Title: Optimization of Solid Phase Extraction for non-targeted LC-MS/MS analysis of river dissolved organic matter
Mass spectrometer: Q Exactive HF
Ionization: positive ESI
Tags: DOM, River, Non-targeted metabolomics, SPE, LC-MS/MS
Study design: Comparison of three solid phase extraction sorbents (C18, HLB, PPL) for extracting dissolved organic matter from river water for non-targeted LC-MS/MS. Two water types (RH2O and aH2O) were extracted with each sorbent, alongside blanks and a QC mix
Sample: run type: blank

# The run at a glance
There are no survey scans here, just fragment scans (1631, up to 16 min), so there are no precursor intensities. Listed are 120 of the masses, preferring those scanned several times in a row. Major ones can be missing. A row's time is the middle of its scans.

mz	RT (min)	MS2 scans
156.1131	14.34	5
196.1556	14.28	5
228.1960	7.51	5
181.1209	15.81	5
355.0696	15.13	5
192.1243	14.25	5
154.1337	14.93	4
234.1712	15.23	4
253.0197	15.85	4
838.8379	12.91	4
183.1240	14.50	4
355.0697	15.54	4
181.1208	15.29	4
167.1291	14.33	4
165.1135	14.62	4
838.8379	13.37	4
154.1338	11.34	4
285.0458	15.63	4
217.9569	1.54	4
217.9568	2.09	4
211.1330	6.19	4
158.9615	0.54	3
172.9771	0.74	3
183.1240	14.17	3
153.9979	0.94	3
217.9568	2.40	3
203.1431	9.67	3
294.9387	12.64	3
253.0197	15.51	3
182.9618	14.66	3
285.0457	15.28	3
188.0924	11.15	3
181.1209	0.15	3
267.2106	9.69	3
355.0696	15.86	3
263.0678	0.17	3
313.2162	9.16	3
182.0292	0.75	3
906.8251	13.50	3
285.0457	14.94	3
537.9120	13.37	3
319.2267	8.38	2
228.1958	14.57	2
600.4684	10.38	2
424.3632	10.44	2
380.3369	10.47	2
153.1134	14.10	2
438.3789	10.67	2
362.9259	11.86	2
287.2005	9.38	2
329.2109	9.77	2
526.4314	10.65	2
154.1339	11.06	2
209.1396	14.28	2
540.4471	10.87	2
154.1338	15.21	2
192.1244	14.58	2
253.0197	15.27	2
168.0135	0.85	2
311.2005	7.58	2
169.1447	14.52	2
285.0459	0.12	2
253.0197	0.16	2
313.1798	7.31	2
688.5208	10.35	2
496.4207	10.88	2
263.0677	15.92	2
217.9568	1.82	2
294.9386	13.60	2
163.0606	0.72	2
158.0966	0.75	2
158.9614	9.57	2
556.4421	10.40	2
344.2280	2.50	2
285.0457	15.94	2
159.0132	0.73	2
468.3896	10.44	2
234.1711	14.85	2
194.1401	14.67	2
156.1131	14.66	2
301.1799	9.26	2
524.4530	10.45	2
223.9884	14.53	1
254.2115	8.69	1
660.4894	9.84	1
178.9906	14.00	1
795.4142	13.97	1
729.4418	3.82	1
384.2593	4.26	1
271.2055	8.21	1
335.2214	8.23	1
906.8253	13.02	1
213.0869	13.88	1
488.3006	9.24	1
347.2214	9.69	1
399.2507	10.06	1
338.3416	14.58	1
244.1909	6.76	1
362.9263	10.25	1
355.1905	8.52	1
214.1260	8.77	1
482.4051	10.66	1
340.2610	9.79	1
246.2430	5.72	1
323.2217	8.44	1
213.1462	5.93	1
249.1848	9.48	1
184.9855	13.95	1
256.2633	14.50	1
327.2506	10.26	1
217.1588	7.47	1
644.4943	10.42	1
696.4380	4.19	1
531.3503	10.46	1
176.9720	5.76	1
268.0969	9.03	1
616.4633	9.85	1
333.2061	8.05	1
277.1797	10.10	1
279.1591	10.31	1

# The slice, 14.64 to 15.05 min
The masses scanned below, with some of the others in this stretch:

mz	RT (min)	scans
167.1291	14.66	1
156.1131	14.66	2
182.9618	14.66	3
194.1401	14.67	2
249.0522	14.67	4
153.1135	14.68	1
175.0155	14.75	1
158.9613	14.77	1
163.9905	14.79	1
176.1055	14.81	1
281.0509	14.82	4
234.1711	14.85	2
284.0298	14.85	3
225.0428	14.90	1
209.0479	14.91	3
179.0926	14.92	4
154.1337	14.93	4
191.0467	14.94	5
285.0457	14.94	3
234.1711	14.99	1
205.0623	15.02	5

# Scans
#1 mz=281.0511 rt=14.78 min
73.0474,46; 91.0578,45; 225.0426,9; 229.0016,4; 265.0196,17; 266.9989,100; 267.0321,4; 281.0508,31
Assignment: Reads as siloxane background ion.

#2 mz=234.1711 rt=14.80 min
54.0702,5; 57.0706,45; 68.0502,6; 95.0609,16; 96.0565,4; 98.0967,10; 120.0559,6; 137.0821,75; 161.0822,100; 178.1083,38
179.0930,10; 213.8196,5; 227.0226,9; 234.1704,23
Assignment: Likely formula C12H19N5 ([M+H]+, ion C12H20N5+).
Fragment ions:
  m/z 57.0706 C4H9+ (loss of C8H11N5)
  m/z 68.0502 C4H6N+ (loss of C8H14N4)
  m/z 95.0609 C5H7N2+ (loss of C7H13N3)
  m/z 96.0565 C4H6N3+ (loss of C8H14N2)
  m/z 98.0967 C6H12N+ (loss of C6H8N4)
  m/z 120.0559 C6H6N3+ (loss of C6H14N2)
  m/z 137.0821 C6H9N4+ (loss of C6H11N)
  m/z 161.0822 C8H9N4+ (loss of C4H11N)
  m/z 178.1083 C8H12N5+ (loss of C4H8)
  m/z 234.1704 C12H20N5+ precursor

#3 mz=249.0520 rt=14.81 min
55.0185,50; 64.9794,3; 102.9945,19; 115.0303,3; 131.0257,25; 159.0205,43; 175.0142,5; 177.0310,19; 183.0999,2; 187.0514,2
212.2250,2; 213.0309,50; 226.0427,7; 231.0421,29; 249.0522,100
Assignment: Tentative composition C9H14O6P+.
Fragment ions:
  m/z 55.0185 C3H3O+ (loss of C6H11O5P)
  m/z 159.0205 C6H8O3P+ (loss of C3H6O3)
  m/z 177.0310 C6H10O4P+ (loss of C3H4O2)
  m/z 187.0514 C8H12O3P+ (loss of CH2O3)
  m/z 213.0309 C9H10O4P+ (loss of 2 H2O)
  m/z 231.0421 C9H12O5P+ (loss of H2O)
  m/z 249.0522 C9H14O6P+ precursor

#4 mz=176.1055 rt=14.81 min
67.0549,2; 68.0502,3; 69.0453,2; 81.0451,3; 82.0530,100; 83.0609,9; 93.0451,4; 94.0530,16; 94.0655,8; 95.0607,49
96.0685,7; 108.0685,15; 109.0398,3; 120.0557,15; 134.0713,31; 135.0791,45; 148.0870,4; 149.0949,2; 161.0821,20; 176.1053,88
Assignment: By mass alone: 161.0821 C8H9N4+, 134.0713 C7H8N3+, 120.0557 C6H6N3+, 94.0655 C6H8N+. No formula scored well. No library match.

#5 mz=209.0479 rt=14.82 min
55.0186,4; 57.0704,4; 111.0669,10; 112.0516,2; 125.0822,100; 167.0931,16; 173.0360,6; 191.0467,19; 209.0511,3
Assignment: By mass alone: 111.0669 C4H7N4+. No formula scored well. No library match.

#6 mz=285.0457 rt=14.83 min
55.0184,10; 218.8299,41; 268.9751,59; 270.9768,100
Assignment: Reads as inorganic or metal-containing ion.

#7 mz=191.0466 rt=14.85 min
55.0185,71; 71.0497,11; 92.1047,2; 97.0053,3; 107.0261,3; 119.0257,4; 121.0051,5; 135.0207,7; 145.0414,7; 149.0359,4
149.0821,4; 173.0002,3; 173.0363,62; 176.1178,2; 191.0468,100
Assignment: Tentative composition C7H12O4P+.
Fragment ions:
  m/z 55.0185 C3H3O+ (loss of C4H9O3P)
  m/z 71.0497 C4H7O+ (loss of C3H5O3P)
  m/z 97.0053 CH6O3P+ (loss of C6H6O)
  m/z 121.0051 C3H6O3P+ (loss of C4H6O)
  m/z 135.0207 C4H8O3P+ (loss of C3H4O)
  m/z 149.0359 C5H10O3P+ (loss of C2H2O)
  m/z 173.0363 C7H10O3P+ (loss of H2O)
  m/z 191.0468 C7H12O4P+ precursor

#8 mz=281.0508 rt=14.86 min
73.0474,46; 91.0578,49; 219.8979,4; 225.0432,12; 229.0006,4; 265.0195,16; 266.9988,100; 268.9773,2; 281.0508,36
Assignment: Reads as siloxane background ion.

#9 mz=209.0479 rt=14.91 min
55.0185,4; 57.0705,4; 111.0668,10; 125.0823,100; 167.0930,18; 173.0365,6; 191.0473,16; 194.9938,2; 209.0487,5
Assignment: By mass alone: 111.0668 C4H7N4+. No formula scored well. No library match.

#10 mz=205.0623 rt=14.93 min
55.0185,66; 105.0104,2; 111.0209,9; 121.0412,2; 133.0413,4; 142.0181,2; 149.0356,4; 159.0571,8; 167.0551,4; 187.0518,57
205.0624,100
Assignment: Neutral losses: H2O to 187.0518, CH2O2 to 159.0571. No formula scored well. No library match.

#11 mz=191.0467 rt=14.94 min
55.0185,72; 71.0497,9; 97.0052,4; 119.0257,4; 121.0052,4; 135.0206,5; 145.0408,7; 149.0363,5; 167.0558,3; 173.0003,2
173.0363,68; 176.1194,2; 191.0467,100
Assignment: Tentative composition C7H12O4P+.
Fragment ions:
  m/z 55.0185 C3H3O+ (loss of C4H9O3P)
  m/z 71.0497 C4H7O+ (loss of C3H5O3P)
  m/z 97.0052 CH6O3P+ (loss of C6H6O)
  m/z 121.0052 C3H6O3P+ (loss of C4H6O)
  m/z 135.0206 C4H8O3P+ (loss of C3H4O)
  m/z 149.0363 C5H10O3P+ (loss of C2H2O)
  m/z 173.0363 C7H10O3P+ (loss of H2O)
  m/z 191.0467 C7H12O4P+ precursor

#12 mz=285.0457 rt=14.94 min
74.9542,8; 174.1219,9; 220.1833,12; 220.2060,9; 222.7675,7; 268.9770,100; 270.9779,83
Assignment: Reads as inorganic or metal-containing ion. A better scan would help confirm this.

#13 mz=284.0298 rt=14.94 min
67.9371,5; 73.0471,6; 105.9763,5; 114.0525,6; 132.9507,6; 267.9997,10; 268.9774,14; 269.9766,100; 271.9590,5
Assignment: Reads as inorganic or metal-containing ion.

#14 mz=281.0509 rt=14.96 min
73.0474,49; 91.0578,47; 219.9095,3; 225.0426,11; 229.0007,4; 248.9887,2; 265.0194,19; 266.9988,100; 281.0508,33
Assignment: Reads as siloxane background ion.

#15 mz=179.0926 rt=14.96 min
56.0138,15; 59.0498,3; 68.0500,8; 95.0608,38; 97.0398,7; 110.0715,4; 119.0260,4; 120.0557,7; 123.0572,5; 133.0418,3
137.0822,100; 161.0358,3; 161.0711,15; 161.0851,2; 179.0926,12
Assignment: Likely formula C8H10N4O ([M+H]+, ion C8H11N4O+).
Fragment ions:
  m/z 56.0138 C2H2NO+ (loss of C6H9N3)
  m/z 68.0500 C4H6N+ (loss of C4H5N3O)
  m/z 95.0608 C5H7N2+ (loss of C3H4N2O)
  m/z 97.0398 C4H5N2O+ (loss of C4H6N2)
  m/z 110.0715 C5H8N3+ (loss of C3H3NO)
  m/z 120.0557 C6H6N3+ (loss of C2H5NO)
  m/z 137.0822 C6H9N4+ (loss of C2H2O)
  m/z 179.0926 C8H11N4O+ precursor

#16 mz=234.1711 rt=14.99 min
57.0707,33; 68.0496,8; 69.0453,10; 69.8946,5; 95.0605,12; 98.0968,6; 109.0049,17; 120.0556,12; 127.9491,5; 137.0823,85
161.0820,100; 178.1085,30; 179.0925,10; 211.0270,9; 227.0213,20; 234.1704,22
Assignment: Likely formula C12H19N5 ([M+H]+, ion C12H20N5+).
Fragment ions:
  m/z 57.0707 C4H9+ (loss of C8H11N5)
  m/z 68.0496 C4H6N+ (loss of C8H14N4)
  m/z 69.0453 C3H5N2+ (loss of C9H15N3)
  m/z 95.0605 C5H7N2+ (loss of C7H13N3)
  m/z 98.0968 C6H12N+ (loss of C6H8N4)
  m/z 120.0556 C6H6N3+ (loss of C6H14N2)
  m/z 137.0823 C6H9N4+ (loss of C6H11N)
  m/z 161.0820 C8H9N4+ (loss of C4H11N)
  m/z 178.1085 C8H12N5+ (loss of C4H8)
  m/z 234.1704 C12H20N5+ precursor

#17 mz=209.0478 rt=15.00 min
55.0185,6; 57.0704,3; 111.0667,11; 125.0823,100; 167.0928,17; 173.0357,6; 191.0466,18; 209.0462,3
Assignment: By mass alone: 111.0667 C4H7N4+, 55.0185 C3H3O+. No formula scored well. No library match.

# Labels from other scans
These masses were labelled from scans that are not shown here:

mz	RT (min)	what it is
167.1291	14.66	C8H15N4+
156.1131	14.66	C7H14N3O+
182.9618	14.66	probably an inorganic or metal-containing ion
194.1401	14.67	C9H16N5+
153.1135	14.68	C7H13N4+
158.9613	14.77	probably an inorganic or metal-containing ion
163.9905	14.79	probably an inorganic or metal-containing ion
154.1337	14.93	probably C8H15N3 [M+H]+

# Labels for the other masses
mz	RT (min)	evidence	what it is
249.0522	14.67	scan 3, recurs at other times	tentatively C9H14O6P+ (perhaps background, or a peak's tail)
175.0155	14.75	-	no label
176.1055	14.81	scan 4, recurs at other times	no label (perhaps background, or a peak's tail)
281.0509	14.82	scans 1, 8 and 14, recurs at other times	probably a siloxane background ion (perhaps background, or a peak's tail)
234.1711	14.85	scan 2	probably C12H19N5 [M+H]+
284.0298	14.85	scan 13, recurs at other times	probably an inorganic or metal-containing ion (perhaps background, or a peak's tail)
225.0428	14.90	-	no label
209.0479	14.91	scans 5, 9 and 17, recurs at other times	no label (perhaps background, or a peak's tail)
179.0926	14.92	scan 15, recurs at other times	probably C8H10N4O [M+H]+ (perhaps background, or a peak's tail)
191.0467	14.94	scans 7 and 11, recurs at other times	tentatively C7H12O4P+ (perhaps background, or a peak's tail)
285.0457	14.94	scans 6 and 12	probably an inorganic or metal-containing ion
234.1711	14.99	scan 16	probably C12H19N5 [M+H]+
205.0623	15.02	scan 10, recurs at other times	no label (perhaps background, or a peak's tail)